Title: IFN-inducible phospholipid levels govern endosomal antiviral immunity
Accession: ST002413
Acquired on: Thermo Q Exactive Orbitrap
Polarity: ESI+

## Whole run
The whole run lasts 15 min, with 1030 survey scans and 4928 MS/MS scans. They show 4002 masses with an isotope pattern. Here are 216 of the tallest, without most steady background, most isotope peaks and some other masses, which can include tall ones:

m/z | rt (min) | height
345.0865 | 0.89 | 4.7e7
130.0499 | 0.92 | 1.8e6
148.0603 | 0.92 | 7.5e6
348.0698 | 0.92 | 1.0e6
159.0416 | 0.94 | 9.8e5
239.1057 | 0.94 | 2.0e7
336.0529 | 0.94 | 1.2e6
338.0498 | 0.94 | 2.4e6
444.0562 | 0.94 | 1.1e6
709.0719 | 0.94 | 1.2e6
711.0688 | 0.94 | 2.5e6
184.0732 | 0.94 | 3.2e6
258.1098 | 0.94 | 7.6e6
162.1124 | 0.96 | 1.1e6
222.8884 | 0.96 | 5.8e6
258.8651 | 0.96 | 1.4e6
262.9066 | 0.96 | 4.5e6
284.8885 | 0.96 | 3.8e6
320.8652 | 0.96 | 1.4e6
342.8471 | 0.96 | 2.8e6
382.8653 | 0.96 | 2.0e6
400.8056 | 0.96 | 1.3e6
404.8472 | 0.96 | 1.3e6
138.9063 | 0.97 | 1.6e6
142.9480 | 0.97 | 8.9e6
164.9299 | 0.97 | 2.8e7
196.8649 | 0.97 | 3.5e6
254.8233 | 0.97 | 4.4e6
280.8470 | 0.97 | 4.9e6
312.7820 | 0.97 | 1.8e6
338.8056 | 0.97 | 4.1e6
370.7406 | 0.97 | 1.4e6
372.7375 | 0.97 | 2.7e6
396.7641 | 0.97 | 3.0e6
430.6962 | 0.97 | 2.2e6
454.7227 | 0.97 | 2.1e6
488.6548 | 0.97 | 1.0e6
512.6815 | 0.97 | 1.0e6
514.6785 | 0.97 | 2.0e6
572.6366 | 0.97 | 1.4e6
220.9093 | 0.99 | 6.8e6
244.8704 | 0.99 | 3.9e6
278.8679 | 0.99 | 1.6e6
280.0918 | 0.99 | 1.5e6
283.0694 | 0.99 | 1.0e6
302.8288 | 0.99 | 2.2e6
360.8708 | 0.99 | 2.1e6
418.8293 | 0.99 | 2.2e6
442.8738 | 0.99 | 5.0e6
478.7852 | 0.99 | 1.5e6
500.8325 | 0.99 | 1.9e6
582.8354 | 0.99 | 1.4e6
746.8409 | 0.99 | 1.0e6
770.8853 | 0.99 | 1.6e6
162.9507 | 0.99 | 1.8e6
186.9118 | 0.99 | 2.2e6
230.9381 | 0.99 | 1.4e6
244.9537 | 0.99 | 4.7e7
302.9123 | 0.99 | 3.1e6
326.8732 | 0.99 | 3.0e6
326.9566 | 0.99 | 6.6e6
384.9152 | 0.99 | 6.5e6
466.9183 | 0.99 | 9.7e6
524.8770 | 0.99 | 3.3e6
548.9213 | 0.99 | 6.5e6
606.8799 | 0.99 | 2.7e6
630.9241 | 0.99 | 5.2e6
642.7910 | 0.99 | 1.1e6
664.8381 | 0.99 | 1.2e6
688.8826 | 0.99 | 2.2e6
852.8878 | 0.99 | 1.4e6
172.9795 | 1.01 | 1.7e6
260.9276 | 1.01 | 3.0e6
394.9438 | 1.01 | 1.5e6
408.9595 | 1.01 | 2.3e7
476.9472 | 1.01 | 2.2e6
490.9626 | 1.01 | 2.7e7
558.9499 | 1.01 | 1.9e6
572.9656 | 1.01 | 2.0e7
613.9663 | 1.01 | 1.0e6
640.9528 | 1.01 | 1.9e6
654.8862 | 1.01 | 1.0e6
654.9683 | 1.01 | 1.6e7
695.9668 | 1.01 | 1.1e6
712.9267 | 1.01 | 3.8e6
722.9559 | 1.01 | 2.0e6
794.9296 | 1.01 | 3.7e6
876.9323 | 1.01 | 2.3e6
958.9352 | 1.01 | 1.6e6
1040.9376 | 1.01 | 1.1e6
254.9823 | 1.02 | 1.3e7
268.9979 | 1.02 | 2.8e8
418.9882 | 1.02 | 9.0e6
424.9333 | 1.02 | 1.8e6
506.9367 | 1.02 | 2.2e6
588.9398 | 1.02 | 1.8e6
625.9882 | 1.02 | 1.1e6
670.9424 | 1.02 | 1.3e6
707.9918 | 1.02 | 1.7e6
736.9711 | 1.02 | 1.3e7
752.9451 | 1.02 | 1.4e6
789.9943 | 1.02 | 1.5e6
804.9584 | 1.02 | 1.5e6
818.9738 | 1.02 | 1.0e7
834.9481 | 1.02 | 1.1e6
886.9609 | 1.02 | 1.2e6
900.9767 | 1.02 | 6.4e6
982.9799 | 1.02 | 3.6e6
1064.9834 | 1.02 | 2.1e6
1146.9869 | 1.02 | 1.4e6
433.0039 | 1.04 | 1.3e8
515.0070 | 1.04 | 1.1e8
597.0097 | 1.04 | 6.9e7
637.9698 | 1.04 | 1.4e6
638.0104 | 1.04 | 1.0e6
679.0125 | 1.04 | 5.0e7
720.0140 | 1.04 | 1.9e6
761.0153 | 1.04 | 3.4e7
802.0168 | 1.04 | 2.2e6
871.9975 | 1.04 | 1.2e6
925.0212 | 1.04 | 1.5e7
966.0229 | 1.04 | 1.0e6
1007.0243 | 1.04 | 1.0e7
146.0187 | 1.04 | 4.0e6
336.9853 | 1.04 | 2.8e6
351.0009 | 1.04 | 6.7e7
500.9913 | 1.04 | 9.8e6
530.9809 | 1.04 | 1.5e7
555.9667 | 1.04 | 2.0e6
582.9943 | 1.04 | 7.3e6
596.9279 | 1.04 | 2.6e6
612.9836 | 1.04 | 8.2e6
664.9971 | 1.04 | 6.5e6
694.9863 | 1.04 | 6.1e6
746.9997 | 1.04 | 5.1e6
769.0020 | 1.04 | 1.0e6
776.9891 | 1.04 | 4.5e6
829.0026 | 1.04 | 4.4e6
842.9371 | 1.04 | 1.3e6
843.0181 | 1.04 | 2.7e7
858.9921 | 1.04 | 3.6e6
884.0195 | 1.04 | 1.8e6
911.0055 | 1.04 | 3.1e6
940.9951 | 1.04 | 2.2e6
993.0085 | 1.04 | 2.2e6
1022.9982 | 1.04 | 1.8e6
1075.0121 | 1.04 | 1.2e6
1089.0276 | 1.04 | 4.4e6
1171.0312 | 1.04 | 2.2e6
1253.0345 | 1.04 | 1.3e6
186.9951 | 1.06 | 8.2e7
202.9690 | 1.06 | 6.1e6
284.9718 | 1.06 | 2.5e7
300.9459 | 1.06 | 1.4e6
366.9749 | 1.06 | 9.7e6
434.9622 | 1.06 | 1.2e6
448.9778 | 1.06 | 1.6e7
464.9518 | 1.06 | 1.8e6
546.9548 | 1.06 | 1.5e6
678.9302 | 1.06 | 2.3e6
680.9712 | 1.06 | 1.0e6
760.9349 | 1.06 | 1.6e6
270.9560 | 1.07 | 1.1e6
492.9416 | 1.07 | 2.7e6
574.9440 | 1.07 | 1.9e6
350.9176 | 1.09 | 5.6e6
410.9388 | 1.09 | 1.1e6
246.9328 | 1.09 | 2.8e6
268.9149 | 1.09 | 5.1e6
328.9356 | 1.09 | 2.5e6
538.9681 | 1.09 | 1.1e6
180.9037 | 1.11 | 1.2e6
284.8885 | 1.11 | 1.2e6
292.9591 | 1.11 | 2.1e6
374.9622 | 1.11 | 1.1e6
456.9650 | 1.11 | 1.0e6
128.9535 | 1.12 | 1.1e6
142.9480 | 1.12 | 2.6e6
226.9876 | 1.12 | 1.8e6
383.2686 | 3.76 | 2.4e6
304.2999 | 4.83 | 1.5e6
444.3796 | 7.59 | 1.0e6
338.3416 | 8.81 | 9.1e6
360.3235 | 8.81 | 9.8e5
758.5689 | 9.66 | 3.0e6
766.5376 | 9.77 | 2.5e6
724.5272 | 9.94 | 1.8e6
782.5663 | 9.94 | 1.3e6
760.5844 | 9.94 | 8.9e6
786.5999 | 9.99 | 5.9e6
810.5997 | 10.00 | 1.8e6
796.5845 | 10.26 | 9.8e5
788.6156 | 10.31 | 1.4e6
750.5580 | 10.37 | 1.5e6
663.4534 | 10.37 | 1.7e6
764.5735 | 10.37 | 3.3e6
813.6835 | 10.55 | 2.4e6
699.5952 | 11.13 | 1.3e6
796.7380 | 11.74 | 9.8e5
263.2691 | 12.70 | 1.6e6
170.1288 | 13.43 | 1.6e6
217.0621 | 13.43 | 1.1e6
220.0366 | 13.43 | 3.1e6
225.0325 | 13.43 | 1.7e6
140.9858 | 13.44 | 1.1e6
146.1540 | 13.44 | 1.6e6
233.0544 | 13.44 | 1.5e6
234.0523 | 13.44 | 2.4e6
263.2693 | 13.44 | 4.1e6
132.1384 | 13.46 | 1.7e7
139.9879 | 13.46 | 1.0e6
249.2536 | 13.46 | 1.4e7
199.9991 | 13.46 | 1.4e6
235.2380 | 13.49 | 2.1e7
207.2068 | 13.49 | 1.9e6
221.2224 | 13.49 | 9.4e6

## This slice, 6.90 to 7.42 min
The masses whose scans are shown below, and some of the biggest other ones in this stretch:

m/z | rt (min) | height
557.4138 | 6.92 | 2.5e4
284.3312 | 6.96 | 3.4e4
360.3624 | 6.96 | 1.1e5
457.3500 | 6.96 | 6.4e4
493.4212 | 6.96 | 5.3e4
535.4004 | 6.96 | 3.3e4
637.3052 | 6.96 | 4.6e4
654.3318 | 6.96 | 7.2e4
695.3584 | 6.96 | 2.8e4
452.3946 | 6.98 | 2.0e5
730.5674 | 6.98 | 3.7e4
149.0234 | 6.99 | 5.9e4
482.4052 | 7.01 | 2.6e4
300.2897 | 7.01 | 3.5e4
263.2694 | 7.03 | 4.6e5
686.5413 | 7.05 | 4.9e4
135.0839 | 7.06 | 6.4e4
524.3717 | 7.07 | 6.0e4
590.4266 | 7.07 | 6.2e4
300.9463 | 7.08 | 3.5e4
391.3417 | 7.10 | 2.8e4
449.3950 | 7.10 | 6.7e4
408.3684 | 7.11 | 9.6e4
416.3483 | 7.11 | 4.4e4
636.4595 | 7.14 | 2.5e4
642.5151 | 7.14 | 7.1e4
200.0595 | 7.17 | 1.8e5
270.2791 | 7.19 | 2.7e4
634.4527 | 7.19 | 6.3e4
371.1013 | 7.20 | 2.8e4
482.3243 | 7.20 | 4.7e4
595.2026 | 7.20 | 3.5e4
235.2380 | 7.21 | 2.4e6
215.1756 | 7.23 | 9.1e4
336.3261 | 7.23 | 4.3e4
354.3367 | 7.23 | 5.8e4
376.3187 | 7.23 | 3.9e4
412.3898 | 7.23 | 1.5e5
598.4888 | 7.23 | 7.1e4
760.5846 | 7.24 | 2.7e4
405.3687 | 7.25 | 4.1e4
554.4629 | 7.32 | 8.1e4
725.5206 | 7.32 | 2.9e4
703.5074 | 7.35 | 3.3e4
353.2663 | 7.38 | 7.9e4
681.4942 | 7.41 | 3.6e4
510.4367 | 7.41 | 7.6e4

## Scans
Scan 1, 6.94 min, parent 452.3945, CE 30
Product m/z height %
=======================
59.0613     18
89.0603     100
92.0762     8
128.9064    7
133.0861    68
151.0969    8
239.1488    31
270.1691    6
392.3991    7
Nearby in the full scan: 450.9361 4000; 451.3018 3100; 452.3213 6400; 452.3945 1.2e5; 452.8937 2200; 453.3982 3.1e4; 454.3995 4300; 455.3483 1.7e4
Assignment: [M+NH4]+ of C24H50O6; probably CCCCCCCCCCCCCCOCCOCCOCCOCCOCCO or a near isomer. (p = 0.72). Class: Organooxygen compounds.
Peak formulas, by exact mass: 151.0969: C6H15O4+

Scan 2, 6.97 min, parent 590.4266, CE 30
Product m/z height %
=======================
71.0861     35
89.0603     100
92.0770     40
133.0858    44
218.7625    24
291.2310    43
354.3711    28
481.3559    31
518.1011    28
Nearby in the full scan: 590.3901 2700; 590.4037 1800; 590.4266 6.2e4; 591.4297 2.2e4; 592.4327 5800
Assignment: [M+NH4]+ of C31H56O9; best candidate, uncertain: CCCCCCCCCc1ccc(OCCOCCOCCOCCOCCOCCOCCOCCO)cc1. A better scan would help confirm this. (p = 0.53).
Chance of each structure for C31H56O9 [M+NH4]+: CCCCCCCCCc1ccc(OCCOCCOCCOCCOCCOCCOCCOCCO)cc1, p=53%; something else, p=47%
Peak formulas, by exact mass: 71.0861: C5H11+; 481.3559: C28H49O6+

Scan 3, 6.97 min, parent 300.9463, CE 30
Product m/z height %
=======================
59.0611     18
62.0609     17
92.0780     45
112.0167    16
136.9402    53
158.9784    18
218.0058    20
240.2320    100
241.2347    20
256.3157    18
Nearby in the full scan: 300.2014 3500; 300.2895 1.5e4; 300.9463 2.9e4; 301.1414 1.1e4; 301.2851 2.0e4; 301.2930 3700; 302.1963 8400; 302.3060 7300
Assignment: Small ions: 62.0609 C2H8NO+, 59.0611 C2H7N2+. The spectrum may be mixed.

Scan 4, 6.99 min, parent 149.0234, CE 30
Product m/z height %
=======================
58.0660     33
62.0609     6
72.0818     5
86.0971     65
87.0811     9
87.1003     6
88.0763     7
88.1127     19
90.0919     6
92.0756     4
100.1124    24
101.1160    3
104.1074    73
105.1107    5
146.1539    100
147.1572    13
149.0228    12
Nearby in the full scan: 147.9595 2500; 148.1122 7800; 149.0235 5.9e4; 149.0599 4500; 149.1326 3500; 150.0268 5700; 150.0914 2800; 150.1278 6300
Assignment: No confident match or formula.

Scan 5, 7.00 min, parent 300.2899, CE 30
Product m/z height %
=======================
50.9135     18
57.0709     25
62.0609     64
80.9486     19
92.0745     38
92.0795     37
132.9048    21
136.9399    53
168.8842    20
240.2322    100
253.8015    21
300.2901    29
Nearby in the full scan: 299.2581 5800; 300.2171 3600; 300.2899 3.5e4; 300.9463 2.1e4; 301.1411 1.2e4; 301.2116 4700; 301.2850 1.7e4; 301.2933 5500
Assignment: [M+H]+ of NAE 16:0, C18H37NO2 (rule-based lipid annotation). The spectrum gives chain length, not branching or attachment site.
Peak formulas, by exact mass: 57.0709: C4H9+; 62.0609: C2H8NO+; 300.2901: C18H38NO2+ precursor

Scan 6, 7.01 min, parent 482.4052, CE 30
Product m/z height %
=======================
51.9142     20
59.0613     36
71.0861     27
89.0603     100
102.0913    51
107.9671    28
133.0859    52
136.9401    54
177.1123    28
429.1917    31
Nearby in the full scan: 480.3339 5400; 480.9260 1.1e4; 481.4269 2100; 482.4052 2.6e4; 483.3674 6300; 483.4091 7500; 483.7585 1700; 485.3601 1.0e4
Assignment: Best ion formula, uncertain: C25H56NO7+. The call may need more than this one scan. (p = 0.81).
Peak formulas, by exact mass: 71.0861: C5H11+

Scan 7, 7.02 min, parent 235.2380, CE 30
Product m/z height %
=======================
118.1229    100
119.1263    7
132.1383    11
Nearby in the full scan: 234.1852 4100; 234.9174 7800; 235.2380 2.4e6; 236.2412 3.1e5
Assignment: Best ion formula, uncertain: C12H31N2O2+. The call may need more than this one scan. (p = 0.67).
Peak formulas, by exact mass: 118.1229: C6H16NO+ (loss of C6H15NO); 132.1383: C7H18NO+ (loss of C5H13NO)

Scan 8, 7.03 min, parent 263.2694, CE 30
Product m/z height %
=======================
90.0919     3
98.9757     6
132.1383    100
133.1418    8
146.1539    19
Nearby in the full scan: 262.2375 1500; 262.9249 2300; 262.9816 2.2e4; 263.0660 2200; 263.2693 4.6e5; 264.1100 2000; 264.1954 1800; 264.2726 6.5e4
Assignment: Likely formula C7H17NO ([2M+H]+, ion C14H35N2O2+). (p = 0.73). Class: Organonitrogen compounds. This ion alone may not settle the call.
Peak formulas, by exact mass: 132.1383: C7H18NO+ (loss of C7H17NO); 146.1539: C8H20NO+ (loss of C6H15NO)

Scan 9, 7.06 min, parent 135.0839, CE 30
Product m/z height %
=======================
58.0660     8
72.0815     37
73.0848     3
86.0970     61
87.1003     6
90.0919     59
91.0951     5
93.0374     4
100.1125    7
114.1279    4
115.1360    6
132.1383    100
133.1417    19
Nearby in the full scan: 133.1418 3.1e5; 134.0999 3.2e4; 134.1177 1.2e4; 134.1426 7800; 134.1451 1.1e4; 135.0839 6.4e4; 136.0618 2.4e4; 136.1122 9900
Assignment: Small ions: 72.0815 C4H10N+.

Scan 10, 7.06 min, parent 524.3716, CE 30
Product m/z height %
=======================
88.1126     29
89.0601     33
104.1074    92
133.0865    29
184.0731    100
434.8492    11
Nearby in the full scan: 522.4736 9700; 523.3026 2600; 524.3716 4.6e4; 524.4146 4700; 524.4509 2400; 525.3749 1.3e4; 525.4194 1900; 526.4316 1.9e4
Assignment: [M+H]+ of LPC 18:0, C26H54NO7P (rule-based lipid annotation). The spectrum gives chain length, not branching or attachment site.
Peak formulas, by exact mass: 88.1126: C5H14N+; 104.1074: C5H14NO+

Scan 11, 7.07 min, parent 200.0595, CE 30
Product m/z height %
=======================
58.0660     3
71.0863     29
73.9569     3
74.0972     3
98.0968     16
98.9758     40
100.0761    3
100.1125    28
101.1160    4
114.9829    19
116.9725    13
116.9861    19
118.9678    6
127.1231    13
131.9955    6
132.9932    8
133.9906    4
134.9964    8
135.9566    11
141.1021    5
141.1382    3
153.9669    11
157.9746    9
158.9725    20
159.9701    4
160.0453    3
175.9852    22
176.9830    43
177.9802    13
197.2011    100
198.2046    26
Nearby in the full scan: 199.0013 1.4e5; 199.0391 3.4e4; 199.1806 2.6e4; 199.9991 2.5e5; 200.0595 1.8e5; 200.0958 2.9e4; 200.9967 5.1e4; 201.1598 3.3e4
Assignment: Small ions: 71.0863 C5H11+. The spectrum may be mixed.

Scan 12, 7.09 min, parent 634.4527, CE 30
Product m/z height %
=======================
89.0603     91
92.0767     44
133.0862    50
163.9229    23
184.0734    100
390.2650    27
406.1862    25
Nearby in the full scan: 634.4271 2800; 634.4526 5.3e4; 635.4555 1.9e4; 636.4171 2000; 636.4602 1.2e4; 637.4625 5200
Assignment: Small ions: 133.0862 C6H13O3+, 89.0603 C4H9O2+. Commonly read as 133.0862 (polyethylene glycol unit), 89.0603 (polyethylene glycol unit), though other structures fit.

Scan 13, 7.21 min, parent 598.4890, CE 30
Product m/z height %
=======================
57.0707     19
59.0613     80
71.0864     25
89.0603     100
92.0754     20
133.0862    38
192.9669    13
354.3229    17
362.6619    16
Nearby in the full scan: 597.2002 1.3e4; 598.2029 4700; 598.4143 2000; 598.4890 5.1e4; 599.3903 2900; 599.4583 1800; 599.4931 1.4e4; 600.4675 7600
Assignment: Tentatively CCCCCCCCCCCCCCCOCCOCCOCCOCCOCCOCCOCCOCCO or a related isomer (C31H64O9, [M+NH4]+). (p = 0.51).
Chance of each structure for C31H64O9 [M+NH4]+: CCCCCCCCCCCCCCCOCCOCCOCCOCCOCCOCCOCCOCCO, p=37%; CC(C)CCCC(C)CCCC(C)CCOCCOCCOCCOCCOCCOCCOCCOCCO, p=3%; something else, p=60%
Peak formulas, by exact mass: 57.0707: C4H9+; 71.0864: C5H11+

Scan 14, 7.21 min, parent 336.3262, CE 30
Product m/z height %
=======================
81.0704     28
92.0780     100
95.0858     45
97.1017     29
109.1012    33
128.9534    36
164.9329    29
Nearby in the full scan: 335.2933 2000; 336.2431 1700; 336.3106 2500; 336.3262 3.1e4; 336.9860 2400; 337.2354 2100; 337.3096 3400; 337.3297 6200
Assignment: Best ion formula, uncertain: C22H42NO+. The call may need more than this one scan. Some main peaks are unassigned, so the spectrum may be mixed.

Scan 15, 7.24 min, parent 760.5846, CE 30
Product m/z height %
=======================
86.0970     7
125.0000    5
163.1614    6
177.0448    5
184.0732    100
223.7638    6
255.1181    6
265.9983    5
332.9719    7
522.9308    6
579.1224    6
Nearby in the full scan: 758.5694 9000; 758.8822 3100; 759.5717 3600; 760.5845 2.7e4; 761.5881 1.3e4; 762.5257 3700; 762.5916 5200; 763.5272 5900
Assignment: Level 3: PC 34:1 | C42H82NO8P | [M+H]+. Only the total of carbons and double bonds is known.
Peak formulas, by exact mass: 86.0970: C5H12N+; 125.0000: C2H6O4P+; 184.0732: C5H15NO4P+; 255.1181: C20H15+

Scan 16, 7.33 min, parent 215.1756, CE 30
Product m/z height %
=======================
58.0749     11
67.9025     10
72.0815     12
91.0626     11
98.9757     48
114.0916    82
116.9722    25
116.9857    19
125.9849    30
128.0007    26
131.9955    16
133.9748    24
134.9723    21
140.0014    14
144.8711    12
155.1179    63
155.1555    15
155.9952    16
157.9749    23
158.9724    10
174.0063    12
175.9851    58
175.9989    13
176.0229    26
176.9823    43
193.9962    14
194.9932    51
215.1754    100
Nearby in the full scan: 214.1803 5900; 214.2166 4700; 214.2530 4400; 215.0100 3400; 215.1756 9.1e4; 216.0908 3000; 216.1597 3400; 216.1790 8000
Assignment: Best ion formula, uncertain: C11H23N2O2+. The call may need more than this one scan. Some main peaks are unassigned, so the spectrum may be mixed.

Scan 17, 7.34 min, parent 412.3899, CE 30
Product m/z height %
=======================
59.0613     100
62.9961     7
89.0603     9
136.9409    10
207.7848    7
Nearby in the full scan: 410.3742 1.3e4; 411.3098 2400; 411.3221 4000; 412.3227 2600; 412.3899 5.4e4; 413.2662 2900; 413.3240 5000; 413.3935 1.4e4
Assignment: Small ions: 89.0603 C4H9O2+, 59.0613 C2H7N2+. Ranked ion formulas (unconfirmed): C24H50N3O2+, score 0.59. Top candidate: [M+H]+ of C24H49N3O2.

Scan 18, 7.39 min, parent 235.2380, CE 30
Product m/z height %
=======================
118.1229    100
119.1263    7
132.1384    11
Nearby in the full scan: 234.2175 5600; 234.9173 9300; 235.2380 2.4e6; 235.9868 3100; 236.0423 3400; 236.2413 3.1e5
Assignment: Best ion formula, uncertain: C12H31N2O2+. The call may need more than this one scan. (p = 0.67).
Peak formulas, by exact mass: 118.1229: C6H16NO+ (loss of C6H15NO); 132.1384: C7H18NO+ (loss of C5H13NO)

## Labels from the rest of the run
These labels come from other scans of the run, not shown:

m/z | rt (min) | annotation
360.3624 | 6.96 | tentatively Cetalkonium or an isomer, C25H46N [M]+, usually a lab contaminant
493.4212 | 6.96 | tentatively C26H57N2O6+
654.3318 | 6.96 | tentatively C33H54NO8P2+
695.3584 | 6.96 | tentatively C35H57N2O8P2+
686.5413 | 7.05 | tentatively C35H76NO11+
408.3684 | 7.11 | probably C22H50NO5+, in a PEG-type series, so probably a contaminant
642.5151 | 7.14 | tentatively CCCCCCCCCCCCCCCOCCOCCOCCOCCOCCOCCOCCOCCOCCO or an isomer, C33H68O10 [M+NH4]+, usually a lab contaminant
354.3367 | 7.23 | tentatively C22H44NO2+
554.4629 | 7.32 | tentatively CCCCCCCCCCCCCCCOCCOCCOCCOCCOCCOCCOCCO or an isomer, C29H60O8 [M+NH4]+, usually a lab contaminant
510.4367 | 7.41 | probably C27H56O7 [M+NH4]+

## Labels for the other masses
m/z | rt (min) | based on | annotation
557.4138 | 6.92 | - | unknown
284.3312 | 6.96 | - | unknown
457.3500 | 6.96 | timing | probably [M+Na]+ of the molecule that gives 452.3946 (likely CCCCCCCCCCCCCCOCCOCCOCCOCCOCCO or an isomer), usually a lab contaminant
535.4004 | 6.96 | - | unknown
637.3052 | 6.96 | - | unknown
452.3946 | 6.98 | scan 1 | likely CCCCCCCCCCCCCCOCCOCCOCCOCCOCCO or an isomer, C24H50O6 [M+NH4]+, usually a lab contaminant
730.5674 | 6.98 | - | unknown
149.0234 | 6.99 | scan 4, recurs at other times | unknown (perhaps background, or a peak's tail)
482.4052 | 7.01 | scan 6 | tentatively C25H56NO7+
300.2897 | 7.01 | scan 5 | NAE 16:0, C18H37NO2 [M+H]+
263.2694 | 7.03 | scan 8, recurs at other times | probably C7H17NO [2M+H]+ (perhaps background, or a peak's tail)
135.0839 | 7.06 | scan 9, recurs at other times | unknown (perhaps background, or a peak's tail)
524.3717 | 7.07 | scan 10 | LPC 18:0, C26H54NO7P [M+H]+
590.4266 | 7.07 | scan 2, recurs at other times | tentatively CCCCCCCCCc1ccc(OCCOCCOCCOCCOCCOCCOCCOCCO)cc1, C31H56O9 [M+NH4]+, usually a lab contaminant (perhaps background, or a peak's tail)
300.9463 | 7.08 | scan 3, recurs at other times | unknown (perhaps background, or a peak's tail)
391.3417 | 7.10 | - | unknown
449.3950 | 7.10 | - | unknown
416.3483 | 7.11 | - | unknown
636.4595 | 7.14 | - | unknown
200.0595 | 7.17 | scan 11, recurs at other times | unknown (perhaps background, or a peak's tail)
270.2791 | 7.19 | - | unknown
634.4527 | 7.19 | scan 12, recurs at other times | unknown (perhaps background, or a peak's tail)
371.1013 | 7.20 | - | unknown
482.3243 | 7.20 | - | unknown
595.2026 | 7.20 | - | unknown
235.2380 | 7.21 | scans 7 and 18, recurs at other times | tentatively C12H31N2O2+ (perhaps background, or a peak's tail)
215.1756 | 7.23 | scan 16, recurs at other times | tentatively C11H23N2O2+ (the spectrum may be mixed) (perhaps background, or a peak's tail)
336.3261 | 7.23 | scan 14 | tentatively C22H42NO+ (the spectrum may be mixed)
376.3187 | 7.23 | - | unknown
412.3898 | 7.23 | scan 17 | unknown
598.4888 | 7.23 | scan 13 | tentatively CCCCCCCCCCCCCCCOCCOCCOCCOCCOCCOCCOCCOCCO or an isomer, C31H64O9 [M+NH4]+, usually a lab contaminant
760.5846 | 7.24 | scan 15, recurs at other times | PC 34:1, C42H82NO8P [M+H]+ (perhaps background, or a peak's tail)
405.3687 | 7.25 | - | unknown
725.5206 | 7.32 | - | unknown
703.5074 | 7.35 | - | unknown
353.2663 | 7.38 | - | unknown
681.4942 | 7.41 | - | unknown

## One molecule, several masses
- At 6.98 min, 2 masses probably come from one molecule, likely CCCCCCCCCCCCCCOCCOCCOCCOCCOCCO or an isomer (C24H50O6), usually a lab contaminant: 452.3946 [M+NH4]+ and 457.3500 [M+Na]+.